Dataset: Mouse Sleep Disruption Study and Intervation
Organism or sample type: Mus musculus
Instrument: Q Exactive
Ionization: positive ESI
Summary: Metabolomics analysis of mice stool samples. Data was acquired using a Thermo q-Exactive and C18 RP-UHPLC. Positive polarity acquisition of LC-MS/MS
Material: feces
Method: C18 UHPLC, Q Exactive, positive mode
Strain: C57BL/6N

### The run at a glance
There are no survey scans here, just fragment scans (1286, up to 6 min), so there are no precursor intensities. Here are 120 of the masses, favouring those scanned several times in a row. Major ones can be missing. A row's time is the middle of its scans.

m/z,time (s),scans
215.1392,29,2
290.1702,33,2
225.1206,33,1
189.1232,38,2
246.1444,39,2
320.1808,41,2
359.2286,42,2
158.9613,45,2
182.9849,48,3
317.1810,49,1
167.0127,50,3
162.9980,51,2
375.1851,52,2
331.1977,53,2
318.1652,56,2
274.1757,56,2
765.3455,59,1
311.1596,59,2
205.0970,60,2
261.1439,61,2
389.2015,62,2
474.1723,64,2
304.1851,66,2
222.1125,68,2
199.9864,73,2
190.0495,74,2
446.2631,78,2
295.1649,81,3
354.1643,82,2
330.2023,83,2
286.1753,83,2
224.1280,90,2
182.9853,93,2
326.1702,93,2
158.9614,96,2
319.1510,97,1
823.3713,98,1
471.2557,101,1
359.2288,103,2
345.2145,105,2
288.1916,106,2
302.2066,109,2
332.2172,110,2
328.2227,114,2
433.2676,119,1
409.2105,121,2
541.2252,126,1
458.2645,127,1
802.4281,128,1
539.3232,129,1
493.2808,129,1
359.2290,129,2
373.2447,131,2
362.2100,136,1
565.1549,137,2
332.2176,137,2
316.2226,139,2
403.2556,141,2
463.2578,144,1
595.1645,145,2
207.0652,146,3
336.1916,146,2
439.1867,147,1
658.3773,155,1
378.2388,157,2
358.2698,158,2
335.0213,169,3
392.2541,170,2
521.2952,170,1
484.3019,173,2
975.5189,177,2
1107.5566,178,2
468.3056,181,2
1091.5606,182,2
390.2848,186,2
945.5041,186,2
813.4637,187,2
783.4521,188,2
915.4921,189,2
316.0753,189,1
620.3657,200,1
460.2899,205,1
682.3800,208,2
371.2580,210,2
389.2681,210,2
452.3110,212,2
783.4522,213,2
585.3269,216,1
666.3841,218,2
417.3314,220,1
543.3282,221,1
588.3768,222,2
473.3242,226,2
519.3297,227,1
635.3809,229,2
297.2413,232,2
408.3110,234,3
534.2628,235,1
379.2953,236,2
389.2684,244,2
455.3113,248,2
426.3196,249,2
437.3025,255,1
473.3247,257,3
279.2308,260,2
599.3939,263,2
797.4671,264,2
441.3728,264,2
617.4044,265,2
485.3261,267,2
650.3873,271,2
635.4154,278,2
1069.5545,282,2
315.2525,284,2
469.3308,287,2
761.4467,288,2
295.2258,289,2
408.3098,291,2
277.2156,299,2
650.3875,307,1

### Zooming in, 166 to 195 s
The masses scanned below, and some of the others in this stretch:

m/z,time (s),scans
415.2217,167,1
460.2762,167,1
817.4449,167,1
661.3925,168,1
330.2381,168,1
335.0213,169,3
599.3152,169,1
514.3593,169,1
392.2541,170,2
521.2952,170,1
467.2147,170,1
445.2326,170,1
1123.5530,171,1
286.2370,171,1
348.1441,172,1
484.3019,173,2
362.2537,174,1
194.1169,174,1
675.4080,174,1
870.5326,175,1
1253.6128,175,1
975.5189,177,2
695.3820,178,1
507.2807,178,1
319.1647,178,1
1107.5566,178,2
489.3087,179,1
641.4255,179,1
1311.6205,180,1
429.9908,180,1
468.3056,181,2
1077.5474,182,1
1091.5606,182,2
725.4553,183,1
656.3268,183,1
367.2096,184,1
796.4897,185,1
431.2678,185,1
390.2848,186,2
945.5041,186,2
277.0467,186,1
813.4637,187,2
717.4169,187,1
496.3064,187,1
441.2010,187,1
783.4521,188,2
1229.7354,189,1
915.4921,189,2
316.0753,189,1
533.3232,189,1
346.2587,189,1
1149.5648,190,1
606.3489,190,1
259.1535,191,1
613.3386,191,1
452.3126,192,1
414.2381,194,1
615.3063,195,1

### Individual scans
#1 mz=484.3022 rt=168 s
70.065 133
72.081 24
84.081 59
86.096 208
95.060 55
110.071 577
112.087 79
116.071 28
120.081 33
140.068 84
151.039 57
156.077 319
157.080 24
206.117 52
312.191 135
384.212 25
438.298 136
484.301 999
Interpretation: Ion formula probably C24H42N3O7+.
Assigned peaks:
70.065 = C4H8N+
72.081 = C4H10N+
84.081 = C5H10N+
86.096 = C5H12N+
95.060 = C5H7N2+
110.071 = C5H8N3+
112.087 = C5H10N3+
116.071 = C5H10NO2+
120.081 = C8H10N+
151.039 = C8H7O3+
156.077 = C6H10N3O2+
206.117 = C12H16NO2+
312.191 = C15H26N3O4+
384.212 = C18H30N3O6+
438.298 = C23H40N3O5+
484.301 = C24H42N3O7+ (precursor)

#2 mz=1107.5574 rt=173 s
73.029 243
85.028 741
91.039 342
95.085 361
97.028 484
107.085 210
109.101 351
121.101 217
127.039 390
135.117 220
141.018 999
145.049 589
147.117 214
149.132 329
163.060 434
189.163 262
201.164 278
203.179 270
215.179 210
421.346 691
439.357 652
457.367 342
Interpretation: [M+H]+ of C53H86O24; a weak lead is CC1(C)CC2C3=CCC4C5(C)CCC(OC6OC(C(=O)O)C(O)C(O)C6OC6OC(CO)C(O)C(O)C6OC6OC(CO)C(O)C(O)C6O)C(C)(CO)C5CCC4(C)C3(C)CCC2(C)C(OC2OCC(O)C(O)C2O)C1O or something close to it. Class: Prenol lipids.
Assigned peaks:
73.029 = C3H5O2+
85.028 = C4H5O2+
91.039 = C3H7O3+
95.085 = C7H11+
97.028 = C5H5O2+
107.085 = C8H11+
109.101 = C8H13+
121.101 = C9H13+
127.039 = C6H7O3+
135.117 = C10H15+
141.018 = C6H5O4+
145.049 = C6H9O4+
147.117 = C11H15+
149.132 = C11H17+
163.060 = C6H11O5+
189.163 = C14H21+
201.164 = C15H21+
203.179 = C15H23+
215.179 = C16H23+
421.346 = C30H45O+
439.357 = C30H47O2+
457.367 = C30H49O3+

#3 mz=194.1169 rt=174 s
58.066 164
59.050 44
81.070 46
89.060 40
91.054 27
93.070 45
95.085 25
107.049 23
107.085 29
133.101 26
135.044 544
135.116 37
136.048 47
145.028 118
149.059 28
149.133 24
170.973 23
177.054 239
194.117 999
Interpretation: Ion formula probably C11H16NO2+.
Chance of each structure for C11H16NO2 [M]+:
(4-carboxyphenyl)methyl-trimethylazanium, C[N+](C)(C)Cc1ccc(C(=O)O)cc1: 16%
something else: 84%
Assigned peaks:
58.066 = C3H8N+
59.050 = C3H7O+
81.070 = C6H9+
91.054 = C7H7+
93.070 = C7H9+
95.085 = C7H11+
107.049 = C7H7O+
107.085 = C8H11+
133.101 = C10H13+
135.044 = C8H7O2+
135.116 = C10H15+
149.059 = C9H9O2+
194.117 = C11H16NO2+ (precursor)

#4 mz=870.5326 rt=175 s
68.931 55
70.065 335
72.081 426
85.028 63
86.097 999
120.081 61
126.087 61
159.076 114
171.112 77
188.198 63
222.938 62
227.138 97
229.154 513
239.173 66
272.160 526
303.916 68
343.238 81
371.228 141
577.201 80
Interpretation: Low-mass fragments fit 159.076 C6H11N2O3+, 120.081 C8H10N+, 86.097 C5H12N+, 85.028 C4H5O2+, 72.081 C4H10N+, 70.065 C4H8N+. Possible markers: 86.097 (leucine or isoleucine immonium), 70.065 (proline immonium). Formula: undetermined. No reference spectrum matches.

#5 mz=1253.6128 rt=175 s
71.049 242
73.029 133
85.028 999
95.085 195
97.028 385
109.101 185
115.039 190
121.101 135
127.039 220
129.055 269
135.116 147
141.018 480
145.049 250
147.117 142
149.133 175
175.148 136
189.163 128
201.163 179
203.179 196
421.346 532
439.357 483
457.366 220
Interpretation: [M+H]+ of C59H96O28; a weak lead is CC1OC(OC2C(OC3CCC4(C)C(CCC5(C)C4CC=C4C6CC(C)(CO)CCC6(C(=O)OC6OC(COC7OC(CO)C(O)C(O)C7O)C(O)C(O)C6OC6OC(CO)C(O)C(O)C6O)CCC45C)C3(C)CO)OCC(O)C2O)C(O)C(O)C1O or something close to it.
Assigned peaks:
71.049 = C4H7O+
73.029 = C3H5O2+
85.028 = C4H5O2+
95.085 = C7H11+
97.028 = C5H5O2+
109.101 = C8H13+
115.039 = C5H7O3+
121.101 = C9H13+
127.039 = C6H7O3+
129.055 = C6H9O3+
135.116 = C10H15+
141.018 = C6H5O4+
145.049 = C6H9O4+
147.117 = C11H15+
149.133 = C11H17+
175.148 = C13H19+
189.163 = C14H21+
201.163 = C15H21+
203.179 = C15H23+
421.346 = C30H45O+
439.357 = C30H47O2+
457.366 = C30H49O3+

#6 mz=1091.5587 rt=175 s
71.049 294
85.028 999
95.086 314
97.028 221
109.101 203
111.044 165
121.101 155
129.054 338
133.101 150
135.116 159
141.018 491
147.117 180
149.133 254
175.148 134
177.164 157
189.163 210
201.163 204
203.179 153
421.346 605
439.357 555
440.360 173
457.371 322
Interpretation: [M+H]+ of C53H86O23; a weak lead is Kudzusaponin SA3, CC1OC(OC2C(OC3C(OC4CCC5(C)C(CCC6(C)C5CC=C5C7CC(C)(C)C(O)C(OC8OCC(O)C(O)C8O)C7(C)CCC56C)C4(C)CO)OC(C(=O)O)C(O)C3O)OC(CO)C(O)C2O)C(O)C(O)C1O or something close to it.
Assigned peaks:
71.049 = C4H7O+
85.028 = C4H5O2+
95.086 = C7H11+
97.028 = C5H5O2+
109.101 = C8H13+
111.044 = C6H7O2+
121.101 = C9H13+
129.054 = C6H9O3+
133.101 = C10H13+
135.116 = C10H15+
141.018 = C6H5O4+
147.117 = C11H15+
149.133 = C11H17+
175.148 = C13H19+
177.164 = C13H21+
189.163 = C14H21+
201.163 = C15H21+
203.179 = C15H23+
421.346 = C30H45O+
439.357 = C30H47O2+

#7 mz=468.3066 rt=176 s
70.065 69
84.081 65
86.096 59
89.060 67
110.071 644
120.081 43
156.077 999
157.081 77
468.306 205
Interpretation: Ion formula probably C24H42N3O6+. This scan alone may not settle the call.
Assigned peaks:
70.065 = C4H8N+
84.081 = C5H10N+
86.096 = C5H12N+
110.071 = C5H8N3+
120.081 = C8H10N+
156.077 = C6H10N3O2+
468.306 = C24H42N3O6+ (precursor)

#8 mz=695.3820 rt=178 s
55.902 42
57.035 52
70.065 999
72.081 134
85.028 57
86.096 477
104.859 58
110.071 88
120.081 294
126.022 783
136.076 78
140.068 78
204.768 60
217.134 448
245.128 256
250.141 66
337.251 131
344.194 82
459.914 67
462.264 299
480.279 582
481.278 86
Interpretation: Low-mass fragments fit 120.081 C8H10N+, 86.096 C5H12N+, 85.028 C4H5O2+, 72.081 C4H10N+, 70.065 C4H8N+. Possible markers: 120.081 (phenylalanine immonium), 86.096 (leucine or isoleucine immonium), 70.065 (proline immonium). Formula: undetermined. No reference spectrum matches.

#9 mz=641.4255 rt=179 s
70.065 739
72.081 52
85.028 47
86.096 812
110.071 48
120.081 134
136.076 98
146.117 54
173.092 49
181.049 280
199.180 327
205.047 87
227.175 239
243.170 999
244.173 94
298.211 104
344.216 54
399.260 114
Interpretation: Low-mass fragments fit 120.081 C8H10N+, 86.096 C5H12N+, 72.081 C4H10N+, 70.065 C4H8N+. Possible markers: 86.096 (leucine or isoleucine immonium), 70.065 (proline immonium). Formula: undetermined. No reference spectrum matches.

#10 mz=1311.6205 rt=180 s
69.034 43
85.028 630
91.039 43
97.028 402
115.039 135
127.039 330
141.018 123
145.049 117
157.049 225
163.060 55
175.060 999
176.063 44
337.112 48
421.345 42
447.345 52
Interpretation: Low-mass fragments fit 115.039 C5H7O3+, 85.028 C4H5O2+. Formula: undetermined. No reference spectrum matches.

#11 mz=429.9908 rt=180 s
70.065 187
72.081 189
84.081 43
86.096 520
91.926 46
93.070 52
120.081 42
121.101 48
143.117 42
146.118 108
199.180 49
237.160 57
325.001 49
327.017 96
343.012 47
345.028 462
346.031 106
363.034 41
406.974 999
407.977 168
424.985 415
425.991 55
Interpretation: Low-mass fragments fit 146.118 C7H16NO2+, 93.070 C7H9+, 86.096 C5H12N+, 72.081 C4H10N+, 70.065 C4H8N+. Possible markers: 86.096 (leucine or isoleucine immonium), 70.065 (proline immonium). Formula: undetermined. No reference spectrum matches.

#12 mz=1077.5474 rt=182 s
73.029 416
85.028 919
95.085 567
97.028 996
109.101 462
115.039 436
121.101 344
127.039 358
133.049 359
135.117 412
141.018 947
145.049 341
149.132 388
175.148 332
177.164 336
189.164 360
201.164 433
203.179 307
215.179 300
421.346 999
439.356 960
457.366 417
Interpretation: [M+H]+ of C52H84O23; a weak lead is CC1(C)CC2C3=CCC4C5(C)CCC(OC6OC(C(=O)O)C(O)C(O)C6OC6OC(CO)C(O)C(O)C6O)C(C)(CO)C5CCC4(C)C3(C)CCC2(C)C(OC2OCC(O)C(OC3OCC(O)C(O)C3O)C2O)C1O or something close to it.
Assigned peaks:
73.029 = C3H5O2+
85.028 = C4H5O2+
95.085 = C7H11+
97.028 = C5H5O2+
109.101 = C8H13+
115.039 = C5H7O3+
121.101 = C9H13+
127.039 = C6H7O3+
133.049 = C5H9O4+
135.117 = C10H15+
141.018 = C6H5O4+
145.049 = C6H9O4+
149.132 = C11H17+
175.148 = C13H19+
177.164 = C13H21+
189.164 = C14H21+
201.164 = C15H21+
203.179 = C15H23+
215.179 = C16H23+
421.346 = C30H45O+
439.356 = C30H47O2+
457.366 = C30H49O3+

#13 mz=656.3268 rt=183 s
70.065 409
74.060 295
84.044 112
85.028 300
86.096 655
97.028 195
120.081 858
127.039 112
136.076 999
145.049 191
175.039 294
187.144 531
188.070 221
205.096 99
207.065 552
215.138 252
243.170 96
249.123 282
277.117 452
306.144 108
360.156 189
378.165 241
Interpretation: Low-mass fragments fit 120.081 C8H10N+, 86.096 C5H12N+, 85.028 C4H5O2+, 84.044 C4H6NO+, 74.060 C3H8NO+, 70.065 C4H8N+. Possible markers: 120.081 (phenylalanine immonium), 86.096 (leucine or isoleucine immonium), 70.065 (proline immonium). Formula: undetermined. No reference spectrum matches.

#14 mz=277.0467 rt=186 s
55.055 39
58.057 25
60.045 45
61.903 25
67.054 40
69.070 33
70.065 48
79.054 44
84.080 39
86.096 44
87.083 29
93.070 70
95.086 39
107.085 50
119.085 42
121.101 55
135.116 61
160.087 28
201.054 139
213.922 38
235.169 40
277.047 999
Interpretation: Low-mass fragments fit 121.101 C9H13+, 119.085 C9H11+, 107.085 C8H11+, 95.086 C7H11+, 93.070 C7H9+, 86.096 C5H12N+, 84.080 C5H10N+, 79.054 C6H7+, 70.065 C4H8N+, 69.070 C5H9+, 67.054 C5H7+, 60.045 C2H6NO+, 55.055 C4H7+. Possible markers: 86.096 (leucine or isoleucine immonium), 84.080 (lysine or pipecolate immonium), 70.065 (proline immonium). Formula: undetermined. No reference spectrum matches.

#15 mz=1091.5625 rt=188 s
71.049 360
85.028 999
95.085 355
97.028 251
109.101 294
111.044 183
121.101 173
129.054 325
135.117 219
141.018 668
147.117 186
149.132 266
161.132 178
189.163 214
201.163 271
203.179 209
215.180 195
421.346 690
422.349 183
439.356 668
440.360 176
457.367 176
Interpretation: [M+H]+ of C53H86O23; a weak lead is Kudzusaponin SA3, CC1OC(OC2C(OC3C(OC4CCC5(C)C(CCC6(C)C5CC=C5C7CC(C)(C)C(O)C(OC8OCC(O)C(O)C8O)C7(C)CCC56C)C4(C)CO)OC(C(=O)O)C(O)C3O)OC(CO)C(O)C2O)C(O)C(O)C1O or something close to it. Class: Prenol lipids.
Assigned peaks:
71.049 = C4H7O+
85.028 = C4H5O2+
95.085 = C7H11+
97.028 = C5H5O2+
109.101 = C8H13+
111.044 = C6H7O2+
121.101 = C9H13+
129.054 = C6H9O3+
135.117 = C10H15+
141.018 = C6H5O4+
147.117 = C11H15+
149.132 = C11H17+
161.132 = C12H17+
189.163 = C14H21+
201.163 = C15H21+
203.179 = C15H23+
215.180 = C16H23+
421.346 = C30H45O+
439.356 = C30H47O2+
457.367 = C30H49O3+

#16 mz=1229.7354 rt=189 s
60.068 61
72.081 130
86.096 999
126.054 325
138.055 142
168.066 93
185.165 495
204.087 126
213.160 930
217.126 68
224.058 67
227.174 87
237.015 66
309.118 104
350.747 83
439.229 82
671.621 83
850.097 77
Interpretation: Low-mass fragments fit 168.066 C8H10NO3+, 86.096 C5H12N+, 72.081 C4H10N+. Possible markers: 86.096 (leucine or isoleucine immonium). Formula: undetermined. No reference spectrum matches.

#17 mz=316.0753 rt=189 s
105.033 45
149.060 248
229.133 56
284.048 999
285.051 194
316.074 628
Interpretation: Likely formula C15H13N3O3S ([M+H]+, ion C15H14N3O3S+).
Assigned peaks:
105.033 = C7H5O+
149.060 = C9H9O2+
284.048 = C14H10N3O2S+
316.074 = C15H14N3O3S+ (precursor)

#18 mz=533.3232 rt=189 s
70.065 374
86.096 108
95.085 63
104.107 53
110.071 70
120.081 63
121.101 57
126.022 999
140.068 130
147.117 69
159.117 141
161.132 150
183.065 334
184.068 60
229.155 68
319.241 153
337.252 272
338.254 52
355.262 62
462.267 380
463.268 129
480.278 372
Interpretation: Likely formula C26H45NO7S ([M+NH4]+, ion C26H49N2O7S+).
Chance of each structure for C26H45NO7S [M+NH4]+:
CC(CCC(=O)NCCS(=O)(=O)O)C1CCC2C3(O)CCC4CC(O)CCC4(C)C3CC(O)C12C: 13%
CC1CC(O)CC2CC(O)C3C(CC(O)C4(C)C(C(C)CCC(=O)NCCS(=O)(=O)O)CCC34)C12: 5%
taurohyocholic acid, CC(CCC(=O)NCCS(=O)(=O)O)C1CCC2C3C(O)C(O)C4CC(O)CCC4(C)C3CCC12C: 4%
CC(CCC(=O)NCCS(=O)(=O)O)C1CCC2(O)C3C(O)CC4CC(O)CCC4(C)C3CCC12C: 3%
something else: 75%
Assigned peaks:
70.065 = C4H8N+
86.096 = C5H12N+
95.085 = C7H11+
104.107 = C5H14NO+
120.081 = C8H10N+
121.101 = C9H13+
126.022 = C2H8NO3S+
147.117 = C11H15+
159.117 = C12H15+
161.132 = C12H17+
183.065 = C9H11O4+
229.155 = C11H21N2O3+
355.262 = C24H35O2+
462.267 = C26H40NO4S+
480.278 = C26H42NO5S+

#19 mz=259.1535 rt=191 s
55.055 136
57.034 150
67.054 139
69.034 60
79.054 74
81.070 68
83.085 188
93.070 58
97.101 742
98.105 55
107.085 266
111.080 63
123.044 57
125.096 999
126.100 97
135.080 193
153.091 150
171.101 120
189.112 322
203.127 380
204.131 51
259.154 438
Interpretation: Likely formula C13H22O5 ([M+H]+, ion C13H23O5+).
Chance of each structure for C13H22O5 [M+H]+:
COC(=O)CCCCCCCC(=O)OCC1CO1 (in silico): 5%
9-[(3-methyloxiran-2-yl)methoxy]-9-oxononanoic acid, CC1OC1COC(=O)CCCCCCCC(=O)O: 4%
10-(oxiran-2-ylmethoxy)-10-oxodecanoic acid, O=C(O)CCCCCCCCC(=O)OCC1CO1: 3%
something else: 88%
Assigned peaks:
55.055 = C4H7+
57.034 = C3H5O+
67.054 = C5H7+
69.034 = C4H5O+
79.054 = C6H7+
81.070 = C6H9+
83.085 = C6H11+
93.070 = C7H9+
97.101 = C7H13+
107.085 = C8H11+
111.080 = C7H11O+
123.044 = C7H7O2+
125.096 = C8H13O+
135.080 = C9H11O+
153.091 = C9H13O2+
171.101 = C9H15O3+
189.112 = C9H17O4+
203.127 = C10H19O4+
259.154 = C13H23O5+ (precursor)

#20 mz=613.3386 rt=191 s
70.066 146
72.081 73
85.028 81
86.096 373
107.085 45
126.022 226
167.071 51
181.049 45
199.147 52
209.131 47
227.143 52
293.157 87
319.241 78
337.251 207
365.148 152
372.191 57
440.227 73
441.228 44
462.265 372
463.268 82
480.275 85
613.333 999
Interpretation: Low-mass fragments fit 107.085 C8H11+, 86.096 C5H12N+, 85.028 C4H5O2+, 72.081 C4H10N+, 70.066 C4H8N+. Possible markers: 86.096 (leucine or isoleucine immonium), 70.066 (proline immonium). Formula: undetermined. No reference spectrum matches.

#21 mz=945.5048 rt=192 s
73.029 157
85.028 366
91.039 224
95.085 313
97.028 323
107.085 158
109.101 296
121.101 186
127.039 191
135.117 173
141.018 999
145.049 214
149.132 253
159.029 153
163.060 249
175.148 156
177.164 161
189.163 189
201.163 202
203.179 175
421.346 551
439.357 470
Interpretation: Likely formula C47H76O19 ([M+H]+, ion C47H77O19+).
Chance of each structure for C47H76O19 [M+H]+:
Kudzusaponin SA2, CC1(C)CC2C3=CCC4C5(C)CCC(OC6OC(C(=O)O)C(O)C(O)C6OC6OC(CO)C(O)C(O)C6O)C(C)(CO)C5CCC4(C)C3(C)CCC2(C)C(OC2OCC(O)C(O)C2O)C1O: 15%
something else: 85%
Assigned peaks:
73.029 = C3H5O2+
85.028 = C4H5O2+
91.039 = C3H7O3+
95.085 = C7H11+
97.028 = C5H5O2+
107.085 = C8H11+
109.101 = C8H13+
121.101 = C9H13+
127.039 = C6H7O3+
135.117 = C10H15+
141.018 = C6H5O4+
145.049 = C6H9O4+
149.132 = C11H17+
159.029 = C6H7O5+
163.060 = C6H11O5+
175.148 = C13H19+
177.164 = C13H21+
189.163 = C14H21+
201.163 = C15H21+
203.179 = C15H23+
421.346 = C30H45O+
439.357 = C30H47O2+

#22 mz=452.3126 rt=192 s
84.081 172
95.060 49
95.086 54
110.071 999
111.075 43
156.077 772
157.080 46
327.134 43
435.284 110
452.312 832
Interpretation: Likely formula C24H41N3O5 ([M+H]+, ion C24H42N3O5+).
Chance of each structure for C24H41N3O5 [M+H]+:
O=C(O)CCCCCCCCCCCCCCCCC(=O)NC(Cc1cnc[nH]1)C(=O)O (in silico): 7%
O=C(CCCCCCCC1OC1CCCCCCCCO)NC(Cc1cnc[nH]1)C(=O)O (in silico): 5%
something else: 88%
Assigned peaks:
84.081 = C5H10N+
95.060 = C5H7N2+
95.086 = C7H11+
110.071 = C5H8N3+
156.077 = C6H10N3O2+
435.284 = C24H39N2O5+
452.312 = C24H42N3O5+ (precursor)

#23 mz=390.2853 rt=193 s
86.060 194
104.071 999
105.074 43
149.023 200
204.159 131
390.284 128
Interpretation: Ranked ion formulas (unconfirmed): C20H40NO6+, score 0.76. Under C20H40NO6+: fragment formulas: 204.159 C10H22NO3+, 149.023 C8H5O3+, 104.071 C4H10NO2+, 86.060 C4H8NO+. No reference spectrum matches.

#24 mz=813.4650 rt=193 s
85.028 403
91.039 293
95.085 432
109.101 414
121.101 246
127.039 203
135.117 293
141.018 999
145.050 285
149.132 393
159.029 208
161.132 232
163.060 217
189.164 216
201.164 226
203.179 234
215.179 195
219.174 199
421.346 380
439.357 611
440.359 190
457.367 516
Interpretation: [M+H]+ of C42H68O15; a weak lead is Kudzusaponin SA1, CC1(C)CC2C3=CCC4C5(C)CCC(OC6OC(C(=O)O)C(O)C(O)C6OC6OC(CO)C(O)C(O)C6O)C(C)(CO)C5CCC4(C)C3(C)CCC2(C)C(O)C1O or something close to it.
Chance of each structure for C42H68O15 [M+H]+:
Kudzusaponin SA1, CC1(C)CC2C3=CCC4C5(C)CCC(OC6OC(C(=O)O)C(O)C(O)C6OC6OC(CO)C(O)C(O)C6O)C(C)(CO)C5CCC4(C)C3(C)CCC2(C)C(O)C1O: 9%
CC1(CO)CCC2(CO)C(O)CC3(C)C(=CCC4C5(C)CCC(OC6OC(C(=O)O)C(O)C(OC7OC(CO)C(O)C(O)C7O)C6O)C(C)(C)C5CCC43C)C2C1: 5%
something else: 86%
Assigned peaks:
85.028 = C4H5O2+
91.039 = C3H7O3+
95.085 = C7H11+
109.101 = C8H13+
121.101 = C9H13+
127.039 = C6H7O3+
135.117 = C10H15+
141.018 = C6H5O4+
145.050 = C6H9O4+
149.132 = C11H17+
159.029 = C6H7O5+
161.132 = C12H17+
163.060 = C6H11O5+
189.164 = C14H21+
201.164 = C15H21+
203.179 = C15H23+
215.179 = C16H23+
219.174 = C15H23O+
421.346 = C30H45O+
439.357 = C30H47O2+
457.367 = C30H49O3+

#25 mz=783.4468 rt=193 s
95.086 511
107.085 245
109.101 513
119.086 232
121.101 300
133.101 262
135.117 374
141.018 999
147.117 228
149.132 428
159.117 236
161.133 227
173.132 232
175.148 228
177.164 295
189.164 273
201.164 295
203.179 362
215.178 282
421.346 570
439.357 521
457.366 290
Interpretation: Low-mass fragments fit 173.132 C13H17+, 161.133 C12H17+, 159.117 C12H15+, 149.132 C11H17+, 147.117 C11H15+, 135.117 C10H15+, 133.101 C10H13+, 121.101 C9H13+, 119.086 C9H11+, 109.101 C8H13+, 107.085 C8H11+, 95.086 C7H11+. Formula: undetermined. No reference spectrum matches.

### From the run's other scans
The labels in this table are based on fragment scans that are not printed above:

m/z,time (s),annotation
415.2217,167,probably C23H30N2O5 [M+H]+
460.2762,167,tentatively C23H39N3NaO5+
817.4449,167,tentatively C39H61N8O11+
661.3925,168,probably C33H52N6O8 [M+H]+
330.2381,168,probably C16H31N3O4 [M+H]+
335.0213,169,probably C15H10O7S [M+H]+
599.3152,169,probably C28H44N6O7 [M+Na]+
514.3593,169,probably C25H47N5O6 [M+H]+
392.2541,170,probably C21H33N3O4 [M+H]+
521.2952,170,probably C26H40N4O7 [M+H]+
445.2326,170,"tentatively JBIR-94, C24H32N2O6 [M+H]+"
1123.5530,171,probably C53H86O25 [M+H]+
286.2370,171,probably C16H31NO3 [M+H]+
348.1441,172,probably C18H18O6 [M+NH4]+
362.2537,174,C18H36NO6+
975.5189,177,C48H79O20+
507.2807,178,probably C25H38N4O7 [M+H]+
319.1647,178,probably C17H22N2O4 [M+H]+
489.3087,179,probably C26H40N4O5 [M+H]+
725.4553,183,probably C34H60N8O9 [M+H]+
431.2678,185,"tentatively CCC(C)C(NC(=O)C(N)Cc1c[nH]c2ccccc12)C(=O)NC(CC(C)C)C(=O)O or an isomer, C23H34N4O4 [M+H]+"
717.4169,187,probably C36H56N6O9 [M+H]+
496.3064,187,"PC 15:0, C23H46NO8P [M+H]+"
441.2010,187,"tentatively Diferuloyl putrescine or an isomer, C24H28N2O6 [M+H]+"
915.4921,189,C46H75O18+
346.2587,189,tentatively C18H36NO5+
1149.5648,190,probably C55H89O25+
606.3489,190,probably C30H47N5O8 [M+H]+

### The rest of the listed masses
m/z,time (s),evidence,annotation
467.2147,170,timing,probably [M+Na]+ of the molecule that gives 445.2326 (tentatively JBIR-94)
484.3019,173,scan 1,tentatively C24H42N3O7+
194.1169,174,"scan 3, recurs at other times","tentatively C11H16NO2+ (perhaps background, or a peak's tail)"
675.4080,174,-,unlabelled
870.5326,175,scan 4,unlabelled
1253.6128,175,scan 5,"tentatively CC1OC(OC2C(OC3CCC4(C)C(CCC5(C)C4CC=C4C6CC(C)(CO)CCC6(C(=O)OC6OC(COC7OC(CO)C(O)C(O)C7O)C(O)C(O)C6OC6OC(CO)C(O)C(O)C6O)CCC45C)C3(C)CO)OCC(O)C2O)C(O)C(O)C1O or an isomer, C59H96O28 [M+H]+"
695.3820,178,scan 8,unlabelled
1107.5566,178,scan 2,"tentatively CC1(C)CC2C3=CCC4C5(C)CCC(OC6OC(C(=O)O)C(O)C(O)C6OC6OC(CO)C(O)C(O)C6OC6OC(CO)C(O)C(O)C6O)C(C)(CO)C5CCC4(C)C3(C)CCC2(C)C(OC2OCC(O)C(O)C2O)C1O or an isomer, C53H86O24 [M+H]+"
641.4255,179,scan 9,unlabelled
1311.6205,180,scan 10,unlabelled
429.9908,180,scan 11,unlabelled
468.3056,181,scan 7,tentatively C24H42N3O6+
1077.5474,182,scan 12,"tentatively CC1(C)CC2C3=CCC4C5(C)CCC(OC6OC(C(=O)O)C(O)C(O)C6OC6OC(CO)C(O)C(O)C6O)C(C)(CO)C5CCC4(C)C3(C)CCC2(C)C(OC2OCC(O)C(OC3OCC(O)C(O)C3O)C2O)C1O or an isomer, C52H84O23 [M+H]+"
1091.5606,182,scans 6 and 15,"tentatively Kudzusaponin SA3 or an isomer, C53H86O23 [M+H]+"
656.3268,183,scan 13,unlabelled
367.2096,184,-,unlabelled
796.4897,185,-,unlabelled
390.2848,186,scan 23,unlabelled
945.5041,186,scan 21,probably C47H76O19 [M+H]+
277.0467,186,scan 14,unlabelled
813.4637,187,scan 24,"tentatively Kudzusaponin SA1 or an isomer, C42H68O15 [M+H]+"
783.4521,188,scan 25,unlabelled
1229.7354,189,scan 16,unlabelled
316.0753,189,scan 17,probably C15H13N3O3S [M+H]+
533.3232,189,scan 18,probably C26H45NO7S [M+NH4]+
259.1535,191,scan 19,probably C13H22O5 [M+H]+
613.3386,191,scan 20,unlabelled
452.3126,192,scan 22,probably C24H41N3O5 [M+H]+
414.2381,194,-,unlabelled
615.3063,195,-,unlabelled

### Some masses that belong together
- At 170 s, 2 masses probably come from one molecule, tentatively JBIR-94 (C24H32N2O6): 445.2326 [M+H]+ and 467.2147 [M+Na]+.